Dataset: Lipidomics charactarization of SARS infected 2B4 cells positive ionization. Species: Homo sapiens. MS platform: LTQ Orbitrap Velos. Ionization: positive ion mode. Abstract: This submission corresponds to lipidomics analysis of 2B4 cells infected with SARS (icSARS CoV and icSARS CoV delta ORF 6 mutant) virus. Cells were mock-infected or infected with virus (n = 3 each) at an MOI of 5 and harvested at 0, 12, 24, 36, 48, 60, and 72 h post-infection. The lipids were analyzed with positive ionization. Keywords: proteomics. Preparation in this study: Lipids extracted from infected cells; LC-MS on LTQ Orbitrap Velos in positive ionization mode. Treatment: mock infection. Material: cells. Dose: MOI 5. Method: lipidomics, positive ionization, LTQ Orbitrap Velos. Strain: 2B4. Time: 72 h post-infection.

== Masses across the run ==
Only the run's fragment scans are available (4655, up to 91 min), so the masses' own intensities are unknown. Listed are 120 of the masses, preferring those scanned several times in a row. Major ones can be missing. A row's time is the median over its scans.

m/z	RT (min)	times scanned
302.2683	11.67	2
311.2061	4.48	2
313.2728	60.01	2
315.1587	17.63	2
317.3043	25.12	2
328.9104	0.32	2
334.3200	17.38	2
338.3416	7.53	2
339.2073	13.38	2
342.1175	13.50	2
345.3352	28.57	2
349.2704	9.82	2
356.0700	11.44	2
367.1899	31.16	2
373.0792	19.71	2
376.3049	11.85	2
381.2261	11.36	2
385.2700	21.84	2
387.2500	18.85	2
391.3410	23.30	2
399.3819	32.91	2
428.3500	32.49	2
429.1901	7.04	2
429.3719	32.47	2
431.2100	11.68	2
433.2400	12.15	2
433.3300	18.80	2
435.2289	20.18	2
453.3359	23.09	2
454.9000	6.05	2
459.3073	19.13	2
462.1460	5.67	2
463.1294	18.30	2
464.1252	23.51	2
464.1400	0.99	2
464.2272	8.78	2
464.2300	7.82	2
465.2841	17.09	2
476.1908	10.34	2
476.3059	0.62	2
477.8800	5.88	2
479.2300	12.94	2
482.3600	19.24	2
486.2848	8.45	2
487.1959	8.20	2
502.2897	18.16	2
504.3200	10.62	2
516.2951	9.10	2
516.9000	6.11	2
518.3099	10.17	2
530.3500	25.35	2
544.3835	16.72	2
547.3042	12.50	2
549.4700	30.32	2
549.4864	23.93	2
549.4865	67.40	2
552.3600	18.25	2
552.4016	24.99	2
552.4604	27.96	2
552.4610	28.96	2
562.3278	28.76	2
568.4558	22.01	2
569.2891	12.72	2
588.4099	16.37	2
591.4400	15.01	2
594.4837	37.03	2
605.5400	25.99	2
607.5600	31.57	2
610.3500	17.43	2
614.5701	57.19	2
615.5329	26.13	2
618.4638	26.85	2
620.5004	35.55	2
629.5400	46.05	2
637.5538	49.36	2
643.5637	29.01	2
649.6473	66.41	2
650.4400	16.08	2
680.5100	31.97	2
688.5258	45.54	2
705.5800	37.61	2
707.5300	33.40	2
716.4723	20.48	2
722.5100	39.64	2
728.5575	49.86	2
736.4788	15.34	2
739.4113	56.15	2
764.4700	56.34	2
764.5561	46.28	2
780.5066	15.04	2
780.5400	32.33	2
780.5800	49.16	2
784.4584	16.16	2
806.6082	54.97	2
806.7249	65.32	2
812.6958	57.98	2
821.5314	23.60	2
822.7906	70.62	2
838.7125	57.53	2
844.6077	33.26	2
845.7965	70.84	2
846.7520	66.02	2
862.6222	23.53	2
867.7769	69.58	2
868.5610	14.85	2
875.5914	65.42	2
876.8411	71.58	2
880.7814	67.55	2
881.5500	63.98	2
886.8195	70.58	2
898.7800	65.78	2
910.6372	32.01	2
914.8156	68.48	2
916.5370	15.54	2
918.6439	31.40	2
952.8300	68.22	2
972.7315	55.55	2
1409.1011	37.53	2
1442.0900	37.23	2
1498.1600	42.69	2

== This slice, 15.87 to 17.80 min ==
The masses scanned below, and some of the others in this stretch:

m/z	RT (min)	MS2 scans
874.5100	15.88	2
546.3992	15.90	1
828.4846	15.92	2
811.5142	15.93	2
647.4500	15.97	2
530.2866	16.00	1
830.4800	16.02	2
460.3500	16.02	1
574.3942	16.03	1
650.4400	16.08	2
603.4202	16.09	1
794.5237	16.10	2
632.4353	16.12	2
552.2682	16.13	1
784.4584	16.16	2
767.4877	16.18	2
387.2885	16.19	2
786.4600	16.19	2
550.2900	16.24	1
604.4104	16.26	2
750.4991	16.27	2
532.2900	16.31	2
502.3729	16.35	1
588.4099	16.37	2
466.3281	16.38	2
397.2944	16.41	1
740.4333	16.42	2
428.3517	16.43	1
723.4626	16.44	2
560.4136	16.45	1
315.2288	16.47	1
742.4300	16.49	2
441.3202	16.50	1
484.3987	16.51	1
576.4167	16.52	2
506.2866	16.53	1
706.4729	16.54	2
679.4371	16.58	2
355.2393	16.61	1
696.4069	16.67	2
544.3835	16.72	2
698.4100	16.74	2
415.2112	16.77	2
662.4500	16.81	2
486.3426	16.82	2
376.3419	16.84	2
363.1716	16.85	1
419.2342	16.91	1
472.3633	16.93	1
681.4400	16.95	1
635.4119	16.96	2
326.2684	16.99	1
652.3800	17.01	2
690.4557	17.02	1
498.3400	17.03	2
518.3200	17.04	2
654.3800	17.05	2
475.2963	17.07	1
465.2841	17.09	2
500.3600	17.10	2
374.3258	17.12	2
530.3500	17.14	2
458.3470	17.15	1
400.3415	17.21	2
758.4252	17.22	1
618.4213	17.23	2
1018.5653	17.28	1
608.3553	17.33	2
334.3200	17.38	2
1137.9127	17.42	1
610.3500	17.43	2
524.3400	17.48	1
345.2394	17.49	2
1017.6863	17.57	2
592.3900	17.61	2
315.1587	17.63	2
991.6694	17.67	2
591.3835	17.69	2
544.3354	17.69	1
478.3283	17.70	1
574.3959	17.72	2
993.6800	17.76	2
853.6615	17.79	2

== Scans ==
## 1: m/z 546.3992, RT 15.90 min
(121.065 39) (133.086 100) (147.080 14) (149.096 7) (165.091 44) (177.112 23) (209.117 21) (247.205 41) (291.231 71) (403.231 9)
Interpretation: [M+NH4]+ of C29H52O8; a weak lead is CCCCCCCCCc1ccc(OCCOCCOCCOCCOCCOCCOCCO)cc1 or something close to it. (p = 0.51).
Candidates for C29H52O8 [M+NH4]+, with the chance of each:
CCCCCCCCCc1ccc(OCCOCCOCCOCCOCCOCCOCCO)cc1 0.17
CCCCCCC(C)(C)c1ccc(OCCOCCOCCOCCOCCOCCOCCO)cc1 0.17
not listed 0.66
Peak assignments:
121.065: C8H9O+
147.080: C10H11O+
149.096: C10H13O+
165.091: C10H13O2+
209.117: C12H17O3+
247.205: C17H27O+
291.231: C19H31O2+
403.231: C20H35O8+ loss of C9H21N

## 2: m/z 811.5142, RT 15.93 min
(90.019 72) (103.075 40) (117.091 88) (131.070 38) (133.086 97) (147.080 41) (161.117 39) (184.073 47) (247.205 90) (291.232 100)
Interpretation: Small ions: 131.070 C6H11O3+, 117.091 C6H13O2+, 103.075 C5H11O2+. No confident formula. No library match.

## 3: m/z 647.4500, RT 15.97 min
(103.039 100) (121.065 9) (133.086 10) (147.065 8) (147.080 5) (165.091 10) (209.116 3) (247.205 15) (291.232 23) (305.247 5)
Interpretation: Formula candidates: C38H63O8+, score 0.79. If right, neutral C38H62O8, [M+H]+. If C38H63O8+: peaks explained: 305.247 C20H33O2+, 291.232 C19H31O2+, 247.205 C17H27O+, 165.091 C10H13O2+, 147.080 C10H11O+, 147.065 C6H11O4+, 121.065 C8H9O+, 103.039 C4H7O3+. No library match.

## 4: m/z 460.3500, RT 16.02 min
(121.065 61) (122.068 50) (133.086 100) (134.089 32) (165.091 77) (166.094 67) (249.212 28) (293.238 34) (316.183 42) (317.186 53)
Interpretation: No confident formula. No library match.

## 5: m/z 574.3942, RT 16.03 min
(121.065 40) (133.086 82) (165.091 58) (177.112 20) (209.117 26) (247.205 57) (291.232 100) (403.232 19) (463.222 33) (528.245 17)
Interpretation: [M+NH4]+ of C30H52O9; best candidate, uncertain: CCCCCCCCCc1ccc(OCCOCCOCCOCCOCCOCCOCCC(=O)O)cc1. (p = 0.56).
Candidates for C30H52O9 [M+NH4]+, with the chance of each:
CCCCCCCCCc1ccc(OCCOCCOCCOCCOCCOCCOCCC(=O)O)cc1 0.56
CCCCCCCCCc1ccc(OCCOCCOCCOCCOCCOCCOCC(=O)OC)cc1 0.04
not listed 0.40
Peak assignments:
121.065: C8H9O+
133.086: C6H13O3+
165.091: C10H13O2+
177.112: C8H17O4+
209.117: C12H17O3+
247.205: C17H27O+
291.232: C19H31O2+
403.232: C20H35O8+ loss of C10H21NO

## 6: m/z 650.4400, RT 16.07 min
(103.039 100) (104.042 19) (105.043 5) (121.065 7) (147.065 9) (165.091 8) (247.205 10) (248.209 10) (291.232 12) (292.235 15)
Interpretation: Tentative composition C40H60NO6+. A better scan would help confirm this. (p = 0.77).
Peak assignments:
103.039: C4H7O3+
121.065: C8H9O+
147.065: C6H11O4+
165.091: C10H13O2+
247.205: C17H27O+
291.232: C19H31O2+

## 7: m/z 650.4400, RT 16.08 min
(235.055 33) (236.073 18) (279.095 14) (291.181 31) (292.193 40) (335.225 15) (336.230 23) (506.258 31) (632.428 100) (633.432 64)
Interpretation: Tentative composition C40H60NO6+. (p = 0.79).
Candidates for C40H59NO6 [M+H]+, with the chance of each:
Spirolide H, C=C1CCCC2=NCC(C)C(C)CC23CCC(C2C=C(C)C(=O)O2)=C(C)C3C=C(C)C(O)CC2OC3(CC2C)OC(CCC3(C)O)C1 0.15
not listed 0.85
Peak assignments:
291.181: C14H27O6+
335.225: C23H29NO+•
336.230: C20H32O4+•
632.428: C40H58NO5+ loss of H2O

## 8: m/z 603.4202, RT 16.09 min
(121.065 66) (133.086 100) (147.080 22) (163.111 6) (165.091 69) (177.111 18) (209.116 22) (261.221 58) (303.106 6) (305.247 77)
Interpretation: Formula candidates: C31H59N2O9+, score 0.33. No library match.

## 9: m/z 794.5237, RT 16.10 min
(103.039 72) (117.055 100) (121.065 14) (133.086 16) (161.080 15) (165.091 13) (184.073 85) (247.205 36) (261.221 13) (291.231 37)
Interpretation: Small ions: 121.065 C8H9O+, 117.055 C5H9O3+, 103.039 C4H7O3+. No confident formula. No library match.

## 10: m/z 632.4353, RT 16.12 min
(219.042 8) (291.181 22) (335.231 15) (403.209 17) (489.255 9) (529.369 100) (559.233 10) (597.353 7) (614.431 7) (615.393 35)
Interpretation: Tentative composition C33H62NO10+. A better scan would help confirm this.

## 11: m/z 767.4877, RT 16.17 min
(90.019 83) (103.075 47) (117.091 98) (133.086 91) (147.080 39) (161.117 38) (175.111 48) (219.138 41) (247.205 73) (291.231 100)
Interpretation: Small ions: 103.075 C5H11O2+. No confident formula. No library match.

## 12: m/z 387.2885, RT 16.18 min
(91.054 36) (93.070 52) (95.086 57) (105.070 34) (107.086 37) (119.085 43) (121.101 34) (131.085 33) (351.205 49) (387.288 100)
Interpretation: The ion is C25H39O3+. (p = 0.99).
Peak assignments:
91.054: C7H7+
93.070: C7H9+
95.086: C7H11+
105.070: C8H9+
107.086: C8H11+
119.085: C9H11+
121.101: C9H13+
131.085: C10H11+
387.288: C25H39O3+ (precursor)

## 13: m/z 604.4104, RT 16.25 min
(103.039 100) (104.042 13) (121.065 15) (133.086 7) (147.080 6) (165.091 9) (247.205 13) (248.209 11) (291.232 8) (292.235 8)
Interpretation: Small ions: 133.086 C6H13O3+, 121.065 C8H9O+, 103.039 C4H7O3+. Formula candidates: C37H54N3O4+, score 0.13. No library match.

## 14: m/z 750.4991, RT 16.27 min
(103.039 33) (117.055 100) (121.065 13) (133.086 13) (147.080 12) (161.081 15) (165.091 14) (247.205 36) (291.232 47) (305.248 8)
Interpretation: Likely CCCCCCCCCc1ccc(OCCOCCOCCOCCOCCOCCOCCOCCOCCOCCOCC(=O)OC)cc1 (C38H68O13, [M+NH4]+). (p = 0.72). Likely class: Phenol ethers.
Candidates for C38H68O13 [M+NH4]+, with the chance of each:
CCCCCCCCCc1ccc(OCCOCCOCCOCCOCCOCCOCCOCCOCCOCCOCC(=O)OC)cc1 0.72
CCCCCCCCCc1ccc(OCCOCCOCCOCCOCCOCCOCCOCCOCCOCCOCCC(=O)O)cc1 0.05
not listed 0.23
Peak assignments:
103.039: C4H7O3+
117.055: C5H9O3+
121.065: C8H9O+
133.086: C6H13O3+
147.080: C10H11O+
161.081: C7H13O4+
165.091: C10H13O2+
247.205: C17H27O+
291.232: C19H31O2+
305.248: C20H33O2+

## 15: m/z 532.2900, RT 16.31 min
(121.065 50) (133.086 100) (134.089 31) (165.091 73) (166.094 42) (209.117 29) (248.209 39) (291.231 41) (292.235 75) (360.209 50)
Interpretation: No confident formula. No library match.

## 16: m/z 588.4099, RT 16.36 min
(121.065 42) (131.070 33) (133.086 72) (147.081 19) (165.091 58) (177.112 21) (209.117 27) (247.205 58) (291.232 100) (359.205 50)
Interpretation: Ion C31H58NO9+, likely [M+NH4]+ of C31H54O9; structure open. (p = 0.78).
Candidates for C31H54O9 [M+NH4]+, with the chance of each:
CCCCCCCCCc1ccc(OCCOCCOCCOCCOCCOCCOCCC(=O)OC)cc1 0.48
CCCCCCCCCc1ccc(OCCOCCOCCOCCOCCOCCOCCCC(=O)O)cc1 0.15
not listed 0.37
Peak assignments:
121.065: C8H9O+
131.070: C6H11O3+
147.081: C10H11O+
165.091: C10H13O2+
209.117: C12H17O3+
247.205: C17H27O+
291.232: C19H31O2+
359.205: C18H31O7+

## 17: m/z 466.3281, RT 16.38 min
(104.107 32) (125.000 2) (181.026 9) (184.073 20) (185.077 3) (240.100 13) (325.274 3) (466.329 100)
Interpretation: Ion C23H49NO6P+, likely [M+H]+ of C23H48NO6P; structure open. (p = 0.96). Likely class: Glycerophospholipids.
Peak assignments:
104.107: C5H14NO+
125.000: C2H6O4P+
181.026: C5H10O5P+
184.073: C5H15NO4P+
240.100: C8H19NO5P+
325.274: C20H37O3+
466.329: C23H49NO6P+ (precursor)

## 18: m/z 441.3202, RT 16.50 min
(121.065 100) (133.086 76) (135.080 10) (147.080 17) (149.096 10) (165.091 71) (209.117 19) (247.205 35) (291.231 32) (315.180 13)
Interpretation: Ion C25H45O6+, likely [M+H]+ of C25H44O6; structure open. (p = 0.94). Likely class: Benzene and substituted derivatives.
Candidates for C25H44O6 [M+H]+, with the chance of each:
CCCCCCC(C)(C)c1ccc(OCCOCCOCCOCCOCCO)cc1 0.23
CCCCCCCCCc1ccc(OCCOCCOCCOCCOCCO)cc1 0.22
not listed 0.55
Peak assignments:
121.065: C8H9O+
135.080: C9H11O+
147.080: C10H11O+
149.096: C10H13O+
165.091: C10H13O2+
209.117: C12H17O3+
247.205: C17H27O+ loss of C8H18O5
291.231: C19H31O2+ loss of C6H14O4
315.180: C16H27O6+ loss of C9H18

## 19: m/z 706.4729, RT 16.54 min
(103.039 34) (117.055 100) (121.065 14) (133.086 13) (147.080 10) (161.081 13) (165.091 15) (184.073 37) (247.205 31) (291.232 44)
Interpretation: Small ions: 121.065 C8H9O+, 117.055 C5H9O3+, 103.039 C4H7O3+. No confident formula. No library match.

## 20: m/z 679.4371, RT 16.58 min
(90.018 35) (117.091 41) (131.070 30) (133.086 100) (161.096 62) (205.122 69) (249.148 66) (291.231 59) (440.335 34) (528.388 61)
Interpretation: Tentative composition C33H63N2O12+. (p = 0.56).
Peak assignments:
90.018: C2H4NO3+
117.091: C6H13O2+
131.070: C6H11O3+
133.086: C6H13O3+
161.096: C11H13O+
205.122: C13H17O2+
249.148: C15H21O3+
291.231: C19H31O2+
440.335: C25H46NO5+
528.388: C29H54NO7+ loss of C4H9NO5

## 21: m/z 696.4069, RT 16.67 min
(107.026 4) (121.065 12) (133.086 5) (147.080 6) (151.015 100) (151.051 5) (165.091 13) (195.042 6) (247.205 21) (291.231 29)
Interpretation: Formula candidates: C33H63NO12P+, score 0.24. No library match.

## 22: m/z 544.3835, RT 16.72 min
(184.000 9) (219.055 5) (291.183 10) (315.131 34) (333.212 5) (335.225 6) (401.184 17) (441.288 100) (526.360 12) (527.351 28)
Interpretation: Tentative composition C29H54NO8+. A better scan would help confirm this.

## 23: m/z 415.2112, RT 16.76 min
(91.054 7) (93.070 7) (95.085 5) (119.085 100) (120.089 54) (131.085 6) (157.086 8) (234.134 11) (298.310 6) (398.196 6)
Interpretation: The ion is C24H31O6+. (p = 0.95).
Peak assignments:
91.054: C7H7+
93.070: C7H9+
95.085: C7H11+
119.085: C9H11+
131.085: C10H11+
157.086: C8H13O3+

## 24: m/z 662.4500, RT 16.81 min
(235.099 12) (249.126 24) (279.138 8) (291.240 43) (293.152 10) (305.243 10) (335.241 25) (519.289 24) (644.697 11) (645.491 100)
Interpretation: The ion is C34H64NO11+. A better scan would help confirm this. Much of the strong signal is not assigned to this ion.

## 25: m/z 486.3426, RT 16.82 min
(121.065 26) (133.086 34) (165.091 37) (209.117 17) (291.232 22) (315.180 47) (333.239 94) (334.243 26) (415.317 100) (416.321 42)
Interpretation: Ion C26H48NO7+, likely [M+NH4]+ of C26H44O7; structure open.

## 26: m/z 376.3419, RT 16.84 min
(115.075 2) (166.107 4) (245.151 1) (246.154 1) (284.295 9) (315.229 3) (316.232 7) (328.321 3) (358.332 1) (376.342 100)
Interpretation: The ion is C21H46NO4+. (p = 0.97). Likely class: Organonitrogen compounds.
Candidates for C21H46NO4 [M]+, with the chance of each:
CCCCCCCCCCCCCCC[N+](CO)(CCO)CC(O)CO (in silico) 0.06
CCCCCCCCCCCCCCC[N+](CCO)(CCO)CC(O)O (in silico) 0.04
not listed 0.90
Peak assignments:
115.075: C6H11O2+
166.107: C6H16NO4+
284.295: C18H38NO+ loss of C3H8O3
328.321: C20H42NO2+ loss of CH4O2
358.332: C21H44NO3+ loss of H2O
376.342: C21H46NO4+ (precursor)

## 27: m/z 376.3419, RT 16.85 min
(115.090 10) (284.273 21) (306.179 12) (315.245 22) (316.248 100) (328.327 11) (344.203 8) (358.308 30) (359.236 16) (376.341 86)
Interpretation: The ion is C21H46NO4+. A better scan would help confirm this.

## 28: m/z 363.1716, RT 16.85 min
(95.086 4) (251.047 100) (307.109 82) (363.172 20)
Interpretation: Tentative composition C20H28O4P+. (p = 0.72). Likely class: Organic phosphoric acids and derivatives. Possibly formed in the source.
Peak assignments:
95.086: C7H11+
251.047: C12H12O4P+ loss of C8H16
307.109: C16H20O4P+ loss of C4H8
363.172: C20H28O4P+ (precursor)

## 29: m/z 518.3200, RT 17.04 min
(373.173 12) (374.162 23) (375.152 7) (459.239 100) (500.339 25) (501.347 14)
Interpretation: Tentative composition C24H50NNaO7P+.

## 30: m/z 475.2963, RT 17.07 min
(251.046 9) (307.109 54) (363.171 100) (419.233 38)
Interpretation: Ion C28H44O4P+, likely [M+H]+ of C28H43O4P; structure open. (p = 0.99). Likely class: Organic phosphoric acids and derivatives.
Candidates for C28H43O4P [M+H]+, with the chance of each:
bis(2,4-ditert-butylphenyl) hydrogen phosphate, CC(C)(C)c1ccc(OP(=O)(O)Oc2ccc(C(C)(C)C)cc2C(C)(C)C)c(C(C)(C)C)c1 0.36
not listed 0.64
Peak assignments:
251.046: C12H12O4P+
307.109: C16H20O4P+ loss of C12H24
363.171: C20H28O4P+ loss of C8H16
419.233: C24H36O4P+ loss of C4H8

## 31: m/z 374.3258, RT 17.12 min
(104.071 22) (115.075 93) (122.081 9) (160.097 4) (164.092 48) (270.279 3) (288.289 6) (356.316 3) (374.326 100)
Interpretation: Tentative composition C21H44NO4+. (p = 0.79).
Candidates for C21H43NO4 [M+H]+, with the chance of each:
CCCCCCCCCCCCCCC[N+](CCO)(CCO)CC(=O)[O-] (in silico) 0.13
not listed 0.87
Peak assignments:
104.071: C4H10NO2+
115.075: C6H11O2+
122.081: C4H12NO3+
160.097: C7H14NO3+
164.092: C6H14NO4+
288.289: C17H38NO2+ loss of C4H6O2
374.326: C21H44NO4+ (precursor)

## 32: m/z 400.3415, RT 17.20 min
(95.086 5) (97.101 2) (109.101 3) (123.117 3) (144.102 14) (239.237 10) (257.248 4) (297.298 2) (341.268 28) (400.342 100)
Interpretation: C23H46NO4, [M]+: CAR 16:0 or an isomer (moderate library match). (acylcarnitine).
Peak assignments:
144.102: C7H14NO2+
239.237: C16H31O+ loss of C7H15NO3
257.248: C16H33O2+ loss of C7H13NO2
341.268: C20H37O4+ loss of C3H9N
400.342: C23H46NO4+ (precursor)

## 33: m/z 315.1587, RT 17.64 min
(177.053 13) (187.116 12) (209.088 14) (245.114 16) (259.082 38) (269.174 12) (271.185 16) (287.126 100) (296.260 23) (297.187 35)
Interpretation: Tentative composition C19H23O4+. A better scan would help confirm this.

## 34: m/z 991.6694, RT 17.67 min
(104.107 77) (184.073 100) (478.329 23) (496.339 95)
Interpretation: The ion is C48H101N2O14P2+. (p = 0.99). Likely class: Glycerophospholipids.
Peak assignments:
104.107: C5H14NO+
184.073: C5H15NO4P+

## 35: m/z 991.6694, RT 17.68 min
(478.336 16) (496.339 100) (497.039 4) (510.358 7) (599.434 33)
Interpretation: Tentative composition C48H101N2O14P2+. (p = 0.82). Likely class: Glycerophospholipids.
Peak assignments:
496.339: C24H51NO7P+
510.358: C32H48NO4+

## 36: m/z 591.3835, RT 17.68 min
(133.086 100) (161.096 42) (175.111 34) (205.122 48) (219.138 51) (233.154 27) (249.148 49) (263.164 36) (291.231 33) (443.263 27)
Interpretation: Formula candidates: C29H55N2O10+, score 0.28. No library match.

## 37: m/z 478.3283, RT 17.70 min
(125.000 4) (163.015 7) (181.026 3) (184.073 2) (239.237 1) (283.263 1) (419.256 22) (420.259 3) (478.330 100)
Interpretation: The ion is C24H49NO6P+. (p = 0.99). Likely class: Glycerophospholipids.
Peak assignments:
125.000: C2H6O4P+
163.015: C5H8O4P+
181.026: C5H10O5P+
184.073: C5H15NO4P+
239.237: C16H31O+
283.263: C18H35O2+ loss of C6H14NO4P
419.256: C21H40O6P+ loss of C3H9N
478.330: C24H49NO6P+ (precursor)

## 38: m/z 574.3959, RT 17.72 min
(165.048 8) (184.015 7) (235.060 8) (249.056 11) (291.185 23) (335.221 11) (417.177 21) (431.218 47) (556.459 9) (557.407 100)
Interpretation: The ion is C30H56NO9+. A better scan would help confirm this. Much of the strong signal is not assigned to this ion.

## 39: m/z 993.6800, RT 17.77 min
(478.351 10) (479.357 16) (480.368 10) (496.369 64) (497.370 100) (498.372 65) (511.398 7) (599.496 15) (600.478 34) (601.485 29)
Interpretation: Tentative composition C48H101N2O14P2+. The selected precursor is its M+2 isotope peak. (p = 0.61)

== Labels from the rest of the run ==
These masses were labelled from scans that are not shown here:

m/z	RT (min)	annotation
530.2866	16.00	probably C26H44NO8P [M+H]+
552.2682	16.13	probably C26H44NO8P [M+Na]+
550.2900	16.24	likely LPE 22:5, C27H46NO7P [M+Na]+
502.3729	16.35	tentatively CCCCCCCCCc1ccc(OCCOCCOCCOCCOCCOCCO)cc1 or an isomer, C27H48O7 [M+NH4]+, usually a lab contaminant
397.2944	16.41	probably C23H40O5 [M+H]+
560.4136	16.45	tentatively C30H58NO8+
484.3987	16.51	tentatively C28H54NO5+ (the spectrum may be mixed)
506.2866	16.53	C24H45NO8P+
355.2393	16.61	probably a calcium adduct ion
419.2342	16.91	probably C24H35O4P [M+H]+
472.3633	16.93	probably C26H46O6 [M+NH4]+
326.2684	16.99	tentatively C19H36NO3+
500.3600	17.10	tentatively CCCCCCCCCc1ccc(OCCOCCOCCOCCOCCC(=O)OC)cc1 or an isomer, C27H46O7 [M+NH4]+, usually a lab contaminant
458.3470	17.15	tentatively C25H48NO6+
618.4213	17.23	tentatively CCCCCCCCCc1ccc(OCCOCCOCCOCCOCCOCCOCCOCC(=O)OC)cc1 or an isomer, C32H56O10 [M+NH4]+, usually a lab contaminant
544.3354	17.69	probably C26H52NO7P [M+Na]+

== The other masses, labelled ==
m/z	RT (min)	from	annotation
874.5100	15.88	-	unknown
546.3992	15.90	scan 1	tentatively CCCCCCCCCc1ccc(OCCOCCOCCOCCOCCOCCOCCO)cc1 or an isomer, C29H52O8 [M+NH4]+, usually a lab contaminant
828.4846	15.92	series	likely an ethoxylated polymer, one of a series with steps of C2H4O
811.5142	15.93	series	likely an ethoxylated polymer, one of a series with steps of C2H4O
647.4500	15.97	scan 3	unknown
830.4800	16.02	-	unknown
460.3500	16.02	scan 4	unknown
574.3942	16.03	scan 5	tentatively CCCCCCCCCc1ccc(OCCOCCOCCOCCOCCOCCOCCC(=O)O)cc1, C30H52O9 [M+NH4]+, usually a lab contaminant
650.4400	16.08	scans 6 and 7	tentatively C40H60NO6+
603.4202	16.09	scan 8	unknown
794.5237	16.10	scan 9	unknown
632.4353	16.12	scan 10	tentatively C33H62NO10+
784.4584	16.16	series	likely an ethoxylated polymer, one of a series with steps of C2H4O
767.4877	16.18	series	likely an ethoxylated polymer, one of a series with steps of C2H4O
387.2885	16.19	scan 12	C25H39O3+
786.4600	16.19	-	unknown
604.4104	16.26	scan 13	unknown
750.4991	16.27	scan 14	likely CCCCCCCCCc1ccc(OCCOCCOCCOCCOCCOCCOCCOCCOCCOCCOCC(=O)OC)cc1, C38H68O13 [M+NH4]+, usually a lab contaminant
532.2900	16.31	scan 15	unknown
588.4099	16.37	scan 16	probably C31H54O9 [M+NH4]+
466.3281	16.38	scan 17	probably C23H48NO6P [M+H]+
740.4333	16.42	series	likely an ethoxylated polymer, one of a series with steps of C2H4O
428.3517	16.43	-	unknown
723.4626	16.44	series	likely an ethoxylated polymer, one of a series with steps of C2H4O
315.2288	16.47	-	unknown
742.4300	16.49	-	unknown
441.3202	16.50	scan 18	probably C25H44O6 [M+H]+
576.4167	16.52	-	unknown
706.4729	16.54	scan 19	unknown
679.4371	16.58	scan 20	tentatively C33H63N2O12+
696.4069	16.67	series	likely an ethoxylated polymer, one of a series with steps of C2H4O
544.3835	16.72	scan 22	tentatively C29H54NO8+
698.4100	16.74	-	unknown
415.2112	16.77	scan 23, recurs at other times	C24H31O6+ (perhaps background, or a peak's tail)
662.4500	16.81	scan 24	probably C34H64NO11+ (the spectrum may be mixed)
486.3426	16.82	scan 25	probably C26H44O7 [M+NH4]+
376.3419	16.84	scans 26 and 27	C21H46NO4+
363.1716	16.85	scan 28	tentatively C20H28O4P+
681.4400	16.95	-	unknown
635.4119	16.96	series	likely an ethoxylated polymer, one of a series with steps of C2H4O
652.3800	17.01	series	likely an ethoxylated polymer, one of a series with steps of C2H4O
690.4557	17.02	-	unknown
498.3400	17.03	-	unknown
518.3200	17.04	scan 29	tentatively C24H50NNaO7P+
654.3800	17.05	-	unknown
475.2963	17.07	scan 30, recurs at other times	probably C28H43O4P [M+H]+ (perhaps background, or a peak's tail)
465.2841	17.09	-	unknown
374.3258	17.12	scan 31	tentatively C21H44NO4+
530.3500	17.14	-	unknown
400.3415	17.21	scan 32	tentatively CAR 16:0 or an isomer, C23H46NO4 [M]+
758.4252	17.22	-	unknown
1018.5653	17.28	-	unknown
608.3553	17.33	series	likely an ethoxylated polymer, one of a series with steps of C2H4O
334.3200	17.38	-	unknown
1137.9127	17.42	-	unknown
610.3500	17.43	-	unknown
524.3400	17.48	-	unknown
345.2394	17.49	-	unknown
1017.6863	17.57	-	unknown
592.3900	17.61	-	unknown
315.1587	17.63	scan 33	tentatively C19H23O4+
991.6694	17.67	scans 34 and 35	C48H101N2O14P2+
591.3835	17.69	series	likely an ethoxylated polymer, one of a series with steps of C2H4O
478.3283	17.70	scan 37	C24H49NO6P+
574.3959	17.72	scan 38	probably C30H56NO9+ (the spectrum may be mixed)
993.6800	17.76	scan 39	perhaps an isotope peak of C48H101N2O14P2+
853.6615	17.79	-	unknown